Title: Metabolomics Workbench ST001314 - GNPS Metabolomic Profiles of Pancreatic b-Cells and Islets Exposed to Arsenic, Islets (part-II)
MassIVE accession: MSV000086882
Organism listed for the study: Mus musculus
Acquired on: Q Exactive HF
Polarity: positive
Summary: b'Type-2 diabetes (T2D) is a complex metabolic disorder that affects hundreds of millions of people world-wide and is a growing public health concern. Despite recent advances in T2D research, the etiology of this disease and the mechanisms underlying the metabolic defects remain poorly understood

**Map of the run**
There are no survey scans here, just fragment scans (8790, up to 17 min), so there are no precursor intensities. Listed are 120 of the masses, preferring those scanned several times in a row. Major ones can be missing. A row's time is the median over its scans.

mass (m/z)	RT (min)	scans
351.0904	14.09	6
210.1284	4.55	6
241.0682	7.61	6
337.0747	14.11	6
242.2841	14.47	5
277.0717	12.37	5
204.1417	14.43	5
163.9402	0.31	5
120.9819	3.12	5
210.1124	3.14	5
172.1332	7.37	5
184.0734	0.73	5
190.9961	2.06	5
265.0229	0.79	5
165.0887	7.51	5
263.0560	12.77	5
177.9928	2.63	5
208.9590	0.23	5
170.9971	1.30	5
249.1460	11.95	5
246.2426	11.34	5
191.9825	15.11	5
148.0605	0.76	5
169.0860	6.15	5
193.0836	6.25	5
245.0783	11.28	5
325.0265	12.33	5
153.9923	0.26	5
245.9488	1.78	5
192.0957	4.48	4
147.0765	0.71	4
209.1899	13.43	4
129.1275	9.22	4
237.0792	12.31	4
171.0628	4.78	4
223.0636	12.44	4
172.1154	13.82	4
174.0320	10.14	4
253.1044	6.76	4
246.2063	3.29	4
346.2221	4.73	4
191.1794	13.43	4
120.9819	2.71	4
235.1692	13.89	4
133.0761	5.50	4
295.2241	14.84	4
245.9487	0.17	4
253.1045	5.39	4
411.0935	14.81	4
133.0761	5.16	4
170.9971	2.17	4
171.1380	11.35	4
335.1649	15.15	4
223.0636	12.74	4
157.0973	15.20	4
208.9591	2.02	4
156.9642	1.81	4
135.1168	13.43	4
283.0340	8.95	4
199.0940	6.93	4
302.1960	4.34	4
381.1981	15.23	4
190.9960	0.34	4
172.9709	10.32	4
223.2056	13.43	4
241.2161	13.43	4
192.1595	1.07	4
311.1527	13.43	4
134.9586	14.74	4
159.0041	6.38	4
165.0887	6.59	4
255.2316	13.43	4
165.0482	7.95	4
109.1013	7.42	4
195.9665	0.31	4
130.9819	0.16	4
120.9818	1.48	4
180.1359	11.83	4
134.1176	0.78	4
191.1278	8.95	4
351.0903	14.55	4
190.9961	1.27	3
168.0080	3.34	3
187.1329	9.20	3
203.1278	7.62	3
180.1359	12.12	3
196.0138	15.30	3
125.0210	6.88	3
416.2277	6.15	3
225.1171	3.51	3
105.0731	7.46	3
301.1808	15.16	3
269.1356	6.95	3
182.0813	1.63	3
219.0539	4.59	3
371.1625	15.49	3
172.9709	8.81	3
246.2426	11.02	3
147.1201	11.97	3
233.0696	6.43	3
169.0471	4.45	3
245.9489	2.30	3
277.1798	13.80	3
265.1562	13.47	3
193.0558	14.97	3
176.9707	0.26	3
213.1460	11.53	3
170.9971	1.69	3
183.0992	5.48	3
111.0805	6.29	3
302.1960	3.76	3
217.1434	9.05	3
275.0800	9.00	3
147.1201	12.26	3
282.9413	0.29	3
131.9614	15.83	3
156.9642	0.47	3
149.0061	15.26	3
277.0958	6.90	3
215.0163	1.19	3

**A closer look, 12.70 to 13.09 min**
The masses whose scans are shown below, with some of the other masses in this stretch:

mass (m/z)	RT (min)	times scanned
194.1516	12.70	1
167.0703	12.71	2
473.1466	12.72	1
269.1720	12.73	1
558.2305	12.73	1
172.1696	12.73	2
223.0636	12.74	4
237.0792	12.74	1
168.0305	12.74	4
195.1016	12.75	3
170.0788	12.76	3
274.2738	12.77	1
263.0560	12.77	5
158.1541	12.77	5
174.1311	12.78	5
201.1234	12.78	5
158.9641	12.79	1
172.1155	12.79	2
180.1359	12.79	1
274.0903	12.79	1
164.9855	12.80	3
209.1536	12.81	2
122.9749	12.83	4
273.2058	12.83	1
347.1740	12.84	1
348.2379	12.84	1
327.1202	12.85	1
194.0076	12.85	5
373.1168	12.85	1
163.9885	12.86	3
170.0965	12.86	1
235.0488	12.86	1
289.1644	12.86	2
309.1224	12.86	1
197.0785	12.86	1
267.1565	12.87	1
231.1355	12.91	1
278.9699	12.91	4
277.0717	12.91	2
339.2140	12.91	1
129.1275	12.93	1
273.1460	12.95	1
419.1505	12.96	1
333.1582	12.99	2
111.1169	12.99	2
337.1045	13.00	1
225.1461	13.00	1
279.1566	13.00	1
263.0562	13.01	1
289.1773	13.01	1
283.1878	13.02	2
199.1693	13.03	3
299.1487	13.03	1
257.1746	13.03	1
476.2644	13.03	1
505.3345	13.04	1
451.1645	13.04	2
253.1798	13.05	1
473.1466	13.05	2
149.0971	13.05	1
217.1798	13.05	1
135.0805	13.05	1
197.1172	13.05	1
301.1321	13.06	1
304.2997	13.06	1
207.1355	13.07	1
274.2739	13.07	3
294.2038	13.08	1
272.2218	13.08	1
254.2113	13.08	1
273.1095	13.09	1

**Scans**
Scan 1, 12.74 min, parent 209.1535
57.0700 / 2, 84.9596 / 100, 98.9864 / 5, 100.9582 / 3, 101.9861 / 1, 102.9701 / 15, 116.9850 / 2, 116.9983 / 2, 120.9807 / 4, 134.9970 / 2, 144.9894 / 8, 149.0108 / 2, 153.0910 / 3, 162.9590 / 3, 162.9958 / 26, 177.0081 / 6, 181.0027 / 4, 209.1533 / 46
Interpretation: Ion formula probably C13H21O2+. The call may need more than this one scan. Much of the strong signal is not assigned to this ion.

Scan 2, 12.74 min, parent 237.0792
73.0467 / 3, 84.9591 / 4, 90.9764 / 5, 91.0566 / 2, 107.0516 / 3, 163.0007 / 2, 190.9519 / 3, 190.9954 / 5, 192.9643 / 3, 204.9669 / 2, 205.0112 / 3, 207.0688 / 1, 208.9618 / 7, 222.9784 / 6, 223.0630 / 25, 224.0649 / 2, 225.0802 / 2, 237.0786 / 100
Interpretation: Reads as siloxane background ion.

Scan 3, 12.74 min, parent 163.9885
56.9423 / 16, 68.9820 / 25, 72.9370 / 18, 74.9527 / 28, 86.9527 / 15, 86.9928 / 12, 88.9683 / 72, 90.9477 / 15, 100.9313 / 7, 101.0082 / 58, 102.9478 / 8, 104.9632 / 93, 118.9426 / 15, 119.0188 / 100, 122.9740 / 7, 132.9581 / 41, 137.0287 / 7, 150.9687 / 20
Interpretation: Reads as inorganic or metal-containing ion.

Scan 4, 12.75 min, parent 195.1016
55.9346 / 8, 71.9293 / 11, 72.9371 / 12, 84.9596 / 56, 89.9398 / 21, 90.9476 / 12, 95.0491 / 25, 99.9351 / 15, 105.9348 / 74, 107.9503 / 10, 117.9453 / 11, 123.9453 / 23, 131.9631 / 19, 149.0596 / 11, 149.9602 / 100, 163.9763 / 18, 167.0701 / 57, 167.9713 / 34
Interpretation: Ion formula C11H15O3+; adduct and structure open. Much of the strong signal is not assigned to this ion.

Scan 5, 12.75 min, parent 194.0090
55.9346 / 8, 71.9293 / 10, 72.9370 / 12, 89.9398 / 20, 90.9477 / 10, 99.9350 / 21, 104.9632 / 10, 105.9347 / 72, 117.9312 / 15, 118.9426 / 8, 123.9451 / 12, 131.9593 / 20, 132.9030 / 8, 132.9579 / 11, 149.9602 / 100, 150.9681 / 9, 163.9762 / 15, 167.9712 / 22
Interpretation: Reads as inorganic or metal-containing ion.

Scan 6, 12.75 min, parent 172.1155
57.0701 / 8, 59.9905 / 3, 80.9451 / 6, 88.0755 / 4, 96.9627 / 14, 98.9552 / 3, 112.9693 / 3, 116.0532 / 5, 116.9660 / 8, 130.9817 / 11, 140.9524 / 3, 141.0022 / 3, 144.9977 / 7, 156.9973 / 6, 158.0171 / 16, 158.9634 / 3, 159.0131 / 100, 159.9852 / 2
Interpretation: Ion formula probably C9H18NS+. Another ion of the same compound would help confirm this. Much of the strong signal is not assigned to this ion.

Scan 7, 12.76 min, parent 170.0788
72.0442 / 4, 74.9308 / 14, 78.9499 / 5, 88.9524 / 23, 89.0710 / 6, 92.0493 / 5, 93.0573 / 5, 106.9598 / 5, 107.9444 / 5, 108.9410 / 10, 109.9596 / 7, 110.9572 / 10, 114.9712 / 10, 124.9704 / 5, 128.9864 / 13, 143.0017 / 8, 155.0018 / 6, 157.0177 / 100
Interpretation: Ion formula C6H13NNaO3+; adduct and structure open. Another ion of the same compound would help confirm this. Much of the strong signal is not assigned to this ion.

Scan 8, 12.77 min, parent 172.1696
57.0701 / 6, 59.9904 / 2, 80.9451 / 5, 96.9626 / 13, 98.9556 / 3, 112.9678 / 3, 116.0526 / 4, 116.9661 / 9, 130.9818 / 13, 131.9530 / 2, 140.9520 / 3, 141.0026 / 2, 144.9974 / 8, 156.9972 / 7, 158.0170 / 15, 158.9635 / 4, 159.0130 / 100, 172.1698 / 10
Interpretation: Ion formula C10H22NO+; adduct and structure open. This scan alone may not settle the call. Much of the strong signal is not assigned to this ion.

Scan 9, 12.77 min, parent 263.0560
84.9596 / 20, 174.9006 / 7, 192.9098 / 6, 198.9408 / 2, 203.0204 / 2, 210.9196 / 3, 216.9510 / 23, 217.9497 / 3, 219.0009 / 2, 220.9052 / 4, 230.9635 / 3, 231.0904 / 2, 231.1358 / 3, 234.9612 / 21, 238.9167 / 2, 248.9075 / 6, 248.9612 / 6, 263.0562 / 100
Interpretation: Reads as inorganic or metal-containing ion.

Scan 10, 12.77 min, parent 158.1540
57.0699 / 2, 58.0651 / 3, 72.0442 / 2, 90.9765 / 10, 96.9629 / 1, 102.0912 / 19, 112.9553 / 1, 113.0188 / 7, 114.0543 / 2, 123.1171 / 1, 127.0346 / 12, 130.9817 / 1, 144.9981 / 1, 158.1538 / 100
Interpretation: Ion formula probably C9H20NO+.

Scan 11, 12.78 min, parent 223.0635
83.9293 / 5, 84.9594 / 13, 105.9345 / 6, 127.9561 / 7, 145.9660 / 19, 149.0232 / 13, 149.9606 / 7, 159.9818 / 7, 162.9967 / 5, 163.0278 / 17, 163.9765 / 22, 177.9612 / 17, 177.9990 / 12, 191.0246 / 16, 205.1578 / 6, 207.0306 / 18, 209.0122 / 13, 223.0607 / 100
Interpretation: No confident match or formula.

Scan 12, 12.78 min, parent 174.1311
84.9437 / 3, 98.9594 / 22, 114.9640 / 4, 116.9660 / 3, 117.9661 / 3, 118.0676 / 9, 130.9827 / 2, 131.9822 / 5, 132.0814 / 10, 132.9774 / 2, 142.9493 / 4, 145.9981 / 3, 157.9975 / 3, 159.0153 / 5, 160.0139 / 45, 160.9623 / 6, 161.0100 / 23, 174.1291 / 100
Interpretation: Neutral losses: C4H8 to 118.0676.

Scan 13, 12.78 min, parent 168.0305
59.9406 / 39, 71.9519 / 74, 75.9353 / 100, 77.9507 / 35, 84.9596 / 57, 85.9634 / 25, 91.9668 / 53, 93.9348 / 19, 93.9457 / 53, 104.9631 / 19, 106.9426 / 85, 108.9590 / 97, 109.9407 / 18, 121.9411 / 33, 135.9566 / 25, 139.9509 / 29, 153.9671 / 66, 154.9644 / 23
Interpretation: Reads as inorganic or metal-containing ion.

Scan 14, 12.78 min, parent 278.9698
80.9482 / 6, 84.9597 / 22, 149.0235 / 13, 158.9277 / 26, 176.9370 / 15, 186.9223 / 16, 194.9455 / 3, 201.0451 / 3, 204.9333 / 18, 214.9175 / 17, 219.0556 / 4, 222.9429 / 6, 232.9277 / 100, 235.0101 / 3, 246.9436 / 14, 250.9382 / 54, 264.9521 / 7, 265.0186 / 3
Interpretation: Reads as inorganic or metal-containing ion.

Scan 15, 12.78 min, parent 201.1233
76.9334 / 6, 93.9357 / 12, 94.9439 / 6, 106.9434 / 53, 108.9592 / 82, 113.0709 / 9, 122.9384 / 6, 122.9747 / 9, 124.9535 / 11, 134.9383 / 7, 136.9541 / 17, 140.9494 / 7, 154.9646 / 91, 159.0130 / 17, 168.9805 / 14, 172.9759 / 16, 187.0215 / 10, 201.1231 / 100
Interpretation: Reads as inorganic or metal-containing ion.

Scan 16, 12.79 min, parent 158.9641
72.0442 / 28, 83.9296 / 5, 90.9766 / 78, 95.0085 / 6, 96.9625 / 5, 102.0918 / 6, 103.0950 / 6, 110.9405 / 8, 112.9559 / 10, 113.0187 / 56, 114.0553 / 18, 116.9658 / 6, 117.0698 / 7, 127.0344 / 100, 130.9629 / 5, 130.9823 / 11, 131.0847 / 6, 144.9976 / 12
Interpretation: No annotation.

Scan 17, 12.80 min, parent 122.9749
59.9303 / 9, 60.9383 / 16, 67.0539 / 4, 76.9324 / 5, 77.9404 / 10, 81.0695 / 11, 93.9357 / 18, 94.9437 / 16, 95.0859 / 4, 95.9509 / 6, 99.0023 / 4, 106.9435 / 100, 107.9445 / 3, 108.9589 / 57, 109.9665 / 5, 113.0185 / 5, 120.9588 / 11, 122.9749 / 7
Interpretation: Reads as inorganic or metal-containing ion.

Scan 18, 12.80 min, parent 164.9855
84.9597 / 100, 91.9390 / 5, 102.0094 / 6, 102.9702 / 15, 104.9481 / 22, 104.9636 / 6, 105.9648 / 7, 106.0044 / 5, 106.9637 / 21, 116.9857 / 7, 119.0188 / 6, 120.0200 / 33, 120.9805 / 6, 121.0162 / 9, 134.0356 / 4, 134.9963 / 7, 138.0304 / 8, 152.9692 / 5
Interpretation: Reads as inorganic or metal-containing ion.

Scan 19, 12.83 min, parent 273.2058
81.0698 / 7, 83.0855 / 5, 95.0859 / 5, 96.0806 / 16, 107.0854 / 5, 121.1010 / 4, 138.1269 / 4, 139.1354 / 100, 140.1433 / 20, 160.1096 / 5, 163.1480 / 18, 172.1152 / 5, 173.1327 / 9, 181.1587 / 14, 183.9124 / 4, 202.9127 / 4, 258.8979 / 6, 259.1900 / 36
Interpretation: Not annotated.

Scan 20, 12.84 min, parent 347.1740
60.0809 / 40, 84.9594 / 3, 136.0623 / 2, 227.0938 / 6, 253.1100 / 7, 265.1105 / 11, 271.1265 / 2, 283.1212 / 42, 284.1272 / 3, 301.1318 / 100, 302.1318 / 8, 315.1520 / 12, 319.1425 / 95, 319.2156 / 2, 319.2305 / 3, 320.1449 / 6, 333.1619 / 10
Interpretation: Neutral losses: C2H4 to 319.1425, C2H6O to 301.1318.

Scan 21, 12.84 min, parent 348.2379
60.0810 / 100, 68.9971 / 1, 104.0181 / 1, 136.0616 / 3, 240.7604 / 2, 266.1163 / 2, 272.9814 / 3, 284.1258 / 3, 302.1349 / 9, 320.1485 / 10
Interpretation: Ion formula probably C17H34NO6+.
Annotated peaks: m/z 60.0810 C3H10N+

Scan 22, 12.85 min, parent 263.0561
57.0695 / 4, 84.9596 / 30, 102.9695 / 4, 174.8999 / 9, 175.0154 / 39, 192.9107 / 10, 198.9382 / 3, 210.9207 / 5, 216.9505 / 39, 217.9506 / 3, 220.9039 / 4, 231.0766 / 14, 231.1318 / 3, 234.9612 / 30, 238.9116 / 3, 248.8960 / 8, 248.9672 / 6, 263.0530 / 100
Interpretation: Reads as inorganic or metal-containing ion.

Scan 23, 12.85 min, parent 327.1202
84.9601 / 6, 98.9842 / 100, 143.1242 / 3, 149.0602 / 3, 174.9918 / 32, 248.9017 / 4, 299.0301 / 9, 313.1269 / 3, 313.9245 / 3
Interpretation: Ion formula C14H24KO6+; adduct and structure open. Another ion of the same compound would help confirm this.
Annotated peaks: m/z 98.9842 C2H4KO2+

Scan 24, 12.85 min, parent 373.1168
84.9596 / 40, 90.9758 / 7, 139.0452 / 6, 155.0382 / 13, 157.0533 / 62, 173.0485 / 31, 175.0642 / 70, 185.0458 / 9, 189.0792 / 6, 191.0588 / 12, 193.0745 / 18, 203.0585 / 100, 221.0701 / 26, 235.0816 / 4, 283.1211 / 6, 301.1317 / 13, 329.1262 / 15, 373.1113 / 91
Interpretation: Reads as calcium adduct ion (CaC15H25O8+).

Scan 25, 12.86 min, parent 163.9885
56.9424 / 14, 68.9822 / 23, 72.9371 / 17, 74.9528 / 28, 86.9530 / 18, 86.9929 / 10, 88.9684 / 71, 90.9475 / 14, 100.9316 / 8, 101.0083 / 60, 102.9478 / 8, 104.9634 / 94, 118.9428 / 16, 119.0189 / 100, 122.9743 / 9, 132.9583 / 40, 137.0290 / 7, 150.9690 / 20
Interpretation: Reads as inorganic or metal-containing ion.

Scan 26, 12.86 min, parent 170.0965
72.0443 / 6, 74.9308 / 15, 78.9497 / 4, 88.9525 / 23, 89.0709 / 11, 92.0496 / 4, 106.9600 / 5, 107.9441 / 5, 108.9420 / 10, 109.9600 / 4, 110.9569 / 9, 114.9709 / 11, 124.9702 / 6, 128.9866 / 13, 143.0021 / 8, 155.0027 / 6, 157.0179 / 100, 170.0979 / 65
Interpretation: Unassigned.

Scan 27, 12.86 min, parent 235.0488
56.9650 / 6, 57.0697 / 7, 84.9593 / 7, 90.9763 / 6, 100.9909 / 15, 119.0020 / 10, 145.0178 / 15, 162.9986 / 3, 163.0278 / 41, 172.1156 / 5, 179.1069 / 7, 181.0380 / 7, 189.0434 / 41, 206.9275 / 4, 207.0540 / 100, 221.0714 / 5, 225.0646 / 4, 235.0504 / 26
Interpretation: Reads as metal adduct ion.

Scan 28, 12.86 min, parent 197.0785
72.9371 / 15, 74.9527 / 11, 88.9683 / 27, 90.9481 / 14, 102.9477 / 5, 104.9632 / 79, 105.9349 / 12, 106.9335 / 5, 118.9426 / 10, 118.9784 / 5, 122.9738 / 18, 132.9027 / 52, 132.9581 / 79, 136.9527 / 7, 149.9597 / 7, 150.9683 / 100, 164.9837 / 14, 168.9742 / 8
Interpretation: Reads as inorganic or metal-containing ion.

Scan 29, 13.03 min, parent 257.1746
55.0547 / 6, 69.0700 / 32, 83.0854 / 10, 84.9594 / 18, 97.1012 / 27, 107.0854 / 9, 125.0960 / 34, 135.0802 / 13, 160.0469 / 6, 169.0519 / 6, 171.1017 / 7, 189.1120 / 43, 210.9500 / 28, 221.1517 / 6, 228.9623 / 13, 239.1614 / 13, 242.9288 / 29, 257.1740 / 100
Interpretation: Ion formula C14H25O4+; adduct and structure open.
Annotated peaks: m/z 257.1740 C14H25O4+ precursor; m/z 189.1120 C9H17O4+ (loss of C5H8); m/z 171.1017 C9H15O3+ (loss of C5H10O); m/z 135.0802 C9H11O+; m/z 125.0960 C8H13O+; m/z 107.0854 C8H11+; m/z 97.1012 C7H13+; m/z 83.0854 C6H11+; m/z 69.0700 C5H9+; m/z 55.0547 C4H7+
Ranked candidates for C14H24O4 [M+H]+: 1,7-dioxacyclohexadecane-8,16-dione, O=C1CCCCCCCC(=O)OCCCCCO1 (0.10); 3,3-dimethyl-1,5-dioxacyclotetradecane-6,14-dione, CC1(C)COC(=O)CCCCCCCC(=O)OC1 (0.08); something else (0.82)

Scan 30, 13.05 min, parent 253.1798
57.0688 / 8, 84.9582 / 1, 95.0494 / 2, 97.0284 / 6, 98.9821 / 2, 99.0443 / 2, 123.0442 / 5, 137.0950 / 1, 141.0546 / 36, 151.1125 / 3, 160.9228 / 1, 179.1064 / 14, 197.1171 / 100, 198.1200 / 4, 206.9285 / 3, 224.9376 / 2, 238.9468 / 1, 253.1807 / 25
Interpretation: C15H25O3+; most likely C15H24O3 as [M+H]+. No structure assigned.
Annotated peaks: m/z 253.1807 C15H25O3+ precursor; m/z 197.1171 C11H17O3+ (loss of C4H8); m/z 179.1064 C11H15O2+ (loss of C4H10O); m/z 141.0546 C7H9O3+; m/z 123.0442 C7H7O2+; m/z 97.0284 C5H5O2+
Ranked candidates for C15H24O3 [M+H]+: 5,7-ditert-butyl-8-oxabicyclo[3.2.1]octane-3,6-dione, CC(C)(C)C1C(=O)C2(C(C)(C)C)CC(=O)CC1O2 (0.09); CC(C)(C)CC(=O)C=CC=CC(=O)OC(C)(C)C (in silico) (0.04); something else (0.87)

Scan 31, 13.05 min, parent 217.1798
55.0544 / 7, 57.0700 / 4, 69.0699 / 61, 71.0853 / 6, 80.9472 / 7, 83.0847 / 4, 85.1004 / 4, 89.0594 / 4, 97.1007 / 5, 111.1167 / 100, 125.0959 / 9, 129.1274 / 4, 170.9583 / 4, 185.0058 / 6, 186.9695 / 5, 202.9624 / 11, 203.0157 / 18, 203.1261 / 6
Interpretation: C12H25O3+; most likely C12H24O3 as [M+H]+. No structure assigned.
Annotated peaks: m/z 111.1167 C8H15+; m/z 97.1007 C7H13+; m/z 83.0847 C6H11+; m/z 71.0853 C5H11+; m/z 69.0699 C5H9+; m/z 55.0544 C4H7+
Ranked candidates for C12H24O3 [M+H]+: CC(C)C(=O)OCC(C)(C)C(O)C(C)C (0.20); something else (0.80)

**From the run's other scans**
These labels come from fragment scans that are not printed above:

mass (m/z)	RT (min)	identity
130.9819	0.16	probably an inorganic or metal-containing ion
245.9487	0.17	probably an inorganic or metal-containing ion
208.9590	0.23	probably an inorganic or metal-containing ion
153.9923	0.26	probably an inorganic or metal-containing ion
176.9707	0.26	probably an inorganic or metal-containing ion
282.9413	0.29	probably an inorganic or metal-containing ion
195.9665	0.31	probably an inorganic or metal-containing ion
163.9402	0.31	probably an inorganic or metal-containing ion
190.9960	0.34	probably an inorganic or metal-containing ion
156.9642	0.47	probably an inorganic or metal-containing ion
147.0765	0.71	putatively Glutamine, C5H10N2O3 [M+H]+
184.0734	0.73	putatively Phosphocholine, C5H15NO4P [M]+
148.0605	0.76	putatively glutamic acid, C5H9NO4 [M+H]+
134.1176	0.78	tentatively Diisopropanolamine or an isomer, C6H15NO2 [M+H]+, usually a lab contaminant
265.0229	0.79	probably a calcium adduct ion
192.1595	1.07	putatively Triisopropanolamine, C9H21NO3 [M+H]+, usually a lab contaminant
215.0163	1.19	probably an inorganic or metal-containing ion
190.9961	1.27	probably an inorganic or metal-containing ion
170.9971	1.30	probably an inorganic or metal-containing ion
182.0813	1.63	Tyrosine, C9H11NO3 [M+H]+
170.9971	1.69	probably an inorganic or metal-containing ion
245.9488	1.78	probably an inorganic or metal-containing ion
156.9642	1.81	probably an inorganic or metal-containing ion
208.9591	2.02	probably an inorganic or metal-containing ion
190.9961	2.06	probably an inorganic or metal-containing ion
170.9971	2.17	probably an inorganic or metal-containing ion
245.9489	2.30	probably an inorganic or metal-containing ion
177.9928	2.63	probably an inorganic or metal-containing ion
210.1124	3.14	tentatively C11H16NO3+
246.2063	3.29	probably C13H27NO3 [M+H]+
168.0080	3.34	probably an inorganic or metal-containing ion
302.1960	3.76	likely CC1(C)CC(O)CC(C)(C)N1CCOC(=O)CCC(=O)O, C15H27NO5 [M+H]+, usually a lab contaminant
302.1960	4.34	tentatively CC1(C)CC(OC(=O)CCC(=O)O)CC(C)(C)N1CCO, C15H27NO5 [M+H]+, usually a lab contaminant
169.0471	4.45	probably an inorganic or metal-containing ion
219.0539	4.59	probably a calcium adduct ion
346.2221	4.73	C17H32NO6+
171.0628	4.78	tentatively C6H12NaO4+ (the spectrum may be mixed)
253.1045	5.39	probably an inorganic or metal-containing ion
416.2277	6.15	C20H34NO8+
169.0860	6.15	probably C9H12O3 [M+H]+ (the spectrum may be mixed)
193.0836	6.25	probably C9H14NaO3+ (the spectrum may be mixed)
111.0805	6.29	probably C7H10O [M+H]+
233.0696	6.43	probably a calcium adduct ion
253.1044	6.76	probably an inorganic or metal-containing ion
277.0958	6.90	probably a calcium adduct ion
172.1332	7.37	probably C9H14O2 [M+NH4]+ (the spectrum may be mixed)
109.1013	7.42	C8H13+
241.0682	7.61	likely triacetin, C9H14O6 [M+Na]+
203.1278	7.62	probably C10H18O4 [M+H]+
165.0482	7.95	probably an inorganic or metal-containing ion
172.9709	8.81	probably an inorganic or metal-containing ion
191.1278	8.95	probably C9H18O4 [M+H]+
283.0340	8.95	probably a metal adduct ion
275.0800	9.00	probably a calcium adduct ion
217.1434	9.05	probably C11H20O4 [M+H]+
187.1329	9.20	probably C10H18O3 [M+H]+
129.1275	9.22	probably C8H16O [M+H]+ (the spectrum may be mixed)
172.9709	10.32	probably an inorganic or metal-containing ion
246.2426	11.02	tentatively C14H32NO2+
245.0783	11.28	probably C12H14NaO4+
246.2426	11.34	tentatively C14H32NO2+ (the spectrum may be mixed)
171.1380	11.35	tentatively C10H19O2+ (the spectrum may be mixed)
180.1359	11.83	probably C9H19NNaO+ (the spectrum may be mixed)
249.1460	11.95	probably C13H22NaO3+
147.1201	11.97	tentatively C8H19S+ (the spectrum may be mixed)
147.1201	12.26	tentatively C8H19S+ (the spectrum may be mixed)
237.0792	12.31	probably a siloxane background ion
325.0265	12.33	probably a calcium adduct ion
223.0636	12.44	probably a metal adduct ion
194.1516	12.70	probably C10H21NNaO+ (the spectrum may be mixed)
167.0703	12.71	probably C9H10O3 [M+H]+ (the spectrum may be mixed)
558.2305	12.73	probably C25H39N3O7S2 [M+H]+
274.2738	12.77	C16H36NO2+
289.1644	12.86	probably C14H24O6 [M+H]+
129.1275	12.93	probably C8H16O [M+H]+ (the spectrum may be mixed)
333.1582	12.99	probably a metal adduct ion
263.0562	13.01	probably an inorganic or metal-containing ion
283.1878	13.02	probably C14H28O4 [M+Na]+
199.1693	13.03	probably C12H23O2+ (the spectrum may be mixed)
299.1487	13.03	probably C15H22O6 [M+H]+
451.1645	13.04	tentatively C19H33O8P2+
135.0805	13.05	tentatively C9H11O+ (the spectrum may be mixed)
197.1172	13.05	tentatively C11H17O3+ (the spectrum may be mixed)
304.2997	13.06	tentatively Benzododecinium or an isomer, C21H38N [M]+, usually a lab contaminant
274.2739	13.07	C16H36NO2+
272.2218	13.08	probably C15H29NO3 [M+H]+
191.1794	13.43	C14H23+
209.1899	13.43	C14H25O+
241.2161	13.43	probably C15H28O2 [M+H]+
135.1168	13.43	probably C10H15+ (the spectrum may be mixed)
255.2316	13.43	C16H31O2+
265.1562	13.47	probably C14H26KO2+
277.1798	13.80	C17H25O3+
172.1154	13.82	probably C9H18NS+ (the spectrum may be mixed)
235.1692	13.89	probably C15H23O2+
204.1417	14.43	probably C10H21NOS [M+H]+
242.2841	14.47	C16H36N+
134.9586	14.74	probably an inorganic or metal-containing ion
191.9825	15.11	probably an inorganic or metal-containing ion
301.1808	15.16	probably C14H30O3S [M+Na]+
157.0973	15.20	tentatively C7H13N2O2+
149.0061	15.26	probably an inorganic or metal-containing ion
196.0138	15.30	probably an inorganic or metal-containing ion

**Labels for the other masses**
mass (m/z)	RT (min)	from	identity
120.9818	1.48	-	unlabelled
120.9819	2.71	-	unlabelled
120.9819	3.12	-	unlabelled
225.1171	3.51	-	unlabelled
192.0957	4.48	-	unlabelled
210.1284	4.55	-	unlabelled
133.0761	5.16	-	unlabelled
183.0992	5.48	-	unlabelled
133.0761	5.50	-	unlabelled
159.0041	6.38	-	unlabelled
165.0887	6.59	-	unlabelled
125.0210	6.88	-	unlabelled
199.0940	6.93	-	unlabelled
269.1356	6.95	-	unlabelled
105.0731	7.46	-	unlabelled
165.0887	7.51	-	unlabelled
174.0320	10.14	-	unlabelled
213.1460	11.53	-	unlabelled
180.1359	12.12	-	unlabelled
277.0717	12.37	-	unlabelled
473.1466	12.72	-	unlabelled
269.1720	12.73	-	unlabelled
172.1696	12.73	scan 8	probably C10H22NO+ (the spectrum may be mixed)
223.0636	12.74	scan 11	unlabelled
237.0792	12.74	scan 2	probably a siloxane background ion
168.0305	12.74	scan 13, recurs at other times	probably an inorganic or metal-containing ion (perhaps background, or a peak's tail)
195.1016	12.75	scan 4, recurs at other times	probably C11H15O3+ (the spectrum may be mixed) (perhaps background, or a peak's tail)
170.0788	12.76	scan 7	probably C6H13NNaO3+ (the spectrum may be mixed)
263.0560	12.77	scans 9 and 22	probably an inorganic or metal-containing ion
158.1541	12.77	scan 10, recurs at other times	tentatively C9H20NO+ (perhaps background, or a peak's tail)
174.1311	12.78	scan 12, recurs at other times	unlabelled (perhaps background, or a peak's tail)
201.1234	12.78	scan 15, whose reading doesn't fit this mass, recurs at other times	unlabelled (perhaps background, or a peak's tail)
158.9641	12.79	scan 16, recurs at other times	unlabelled (perhaps background, or a peak's tail)
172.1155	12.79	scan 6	tentatively C9H18NS+ (the spectrum may be mixed)
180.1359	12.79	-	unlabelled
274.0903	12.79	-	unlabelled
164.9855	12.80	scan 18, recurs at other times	probably an inorganic or metal-containing ion (perhaps background, or a peak's tail)
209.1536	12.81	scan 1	tentatively C13H21O2+ (the spectrum may be mixed)
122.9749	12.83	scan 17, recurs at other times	probably an inorganic or metal-containing ion (perhaps background, or a peak's tail)
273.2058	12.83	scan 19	unlabelled
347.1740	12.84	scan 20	unlabelled
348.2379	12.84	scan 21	tentatively C17H34NO6+
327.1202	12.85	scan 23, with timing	probably [M+K]+ of the molecule that gives 289.1644 (C14H24O6)
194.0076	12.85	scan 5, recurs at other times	probably an inorganic or metal-containing ion (perhaps background, or a peak's tail)
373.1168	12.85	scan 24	probably a calcium adduct ion
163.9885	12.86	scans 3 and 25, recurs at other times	probably an inorganic or metal-containing ion (perhaps background, or a peak's tail)
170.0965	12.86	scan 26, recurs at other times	unlabelled (perhaps background, or a peak's tail)
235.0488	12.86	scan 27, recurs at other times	probably a metal adduct ion (perhaps background, or a peak's tail)
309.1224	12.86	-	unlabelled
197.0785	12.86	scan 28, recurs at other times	probably an inorganic or metal-containing ion (perhaps background, or a peak's tail)
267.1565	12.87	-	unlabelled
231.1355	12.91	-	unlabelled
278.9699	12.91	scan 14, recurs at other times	probably an inorganic or metal-containing ion (perhaps background, or a peak's tail)
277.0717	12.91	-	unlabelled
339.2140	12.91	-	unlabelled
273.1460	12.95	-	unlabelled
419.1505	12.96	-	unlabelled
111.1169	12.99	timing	probably [M+H-H2O]+ of the molecule that gives 129.1275 (C8H16O)
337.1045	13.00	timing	probably [M+K]+ of the molecule that gives 299.1487 (C15H22O6)
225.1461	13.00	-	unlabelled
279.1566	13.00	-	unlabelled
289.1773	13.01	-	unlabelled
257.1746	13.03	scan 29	C14H25O4+
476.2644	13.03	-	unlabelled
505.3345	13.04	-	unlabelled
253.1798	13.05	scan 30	probably C15H24O3 [M+H]+
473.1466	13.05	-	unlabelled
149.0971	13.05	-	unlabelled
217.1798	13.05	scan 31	probably C12H24O3 [M+H]+
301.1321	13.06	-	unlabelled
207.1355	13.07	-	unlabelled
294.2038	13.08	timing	probably [M+Na]+ of the molecule that gives 272.2218 (C15H29NO3)
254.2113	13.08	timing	probably [M+H-H2O]+ of the molecule that gives 272.2218 (C15H29NO3)
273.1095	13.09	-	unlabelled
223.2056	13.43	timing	probably [M+H-H2O]+ of the molecule that gives 241.2161 (C15H28O2)
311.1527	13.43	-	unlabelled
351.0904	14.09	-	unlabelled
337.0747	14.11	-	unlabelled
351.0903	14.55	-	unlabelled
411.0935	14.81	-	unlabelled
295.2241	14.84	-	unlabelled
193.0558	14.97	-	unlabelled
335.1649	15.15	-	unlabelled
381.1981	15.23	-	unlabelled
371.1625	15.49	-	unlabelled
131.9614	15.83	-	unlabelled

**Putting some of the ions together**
- At 12.86 min, 2 masses probably come from one molecule, C14H24O6: 289.1644 [M+H]+ and 327.1202 [M+K]+.
- At 12.93 min, 2 masses probably come from one molecule, C8H16O: 129.1275 [M+H]+ and 111.1169 [M+H-H2O]+.
- At 13.03 min, 2 masses probably come from one molecule, C15H22O6: 299.1487 [M+H]+ and 337.1045 [M+K]+.
- At 13.08 min, 3 masses probably come from one molecule, C15H29NO3: 272.2218 [M+H]+, 294.2038 [M+Na]+ and 254.2113 [M+H-H2O]+.
- At 13.43 min, 2 masses probably come from one molecule, C15H28O2: 241.2161 [M+H]+ and 223.2056 [M+H-H2O]+.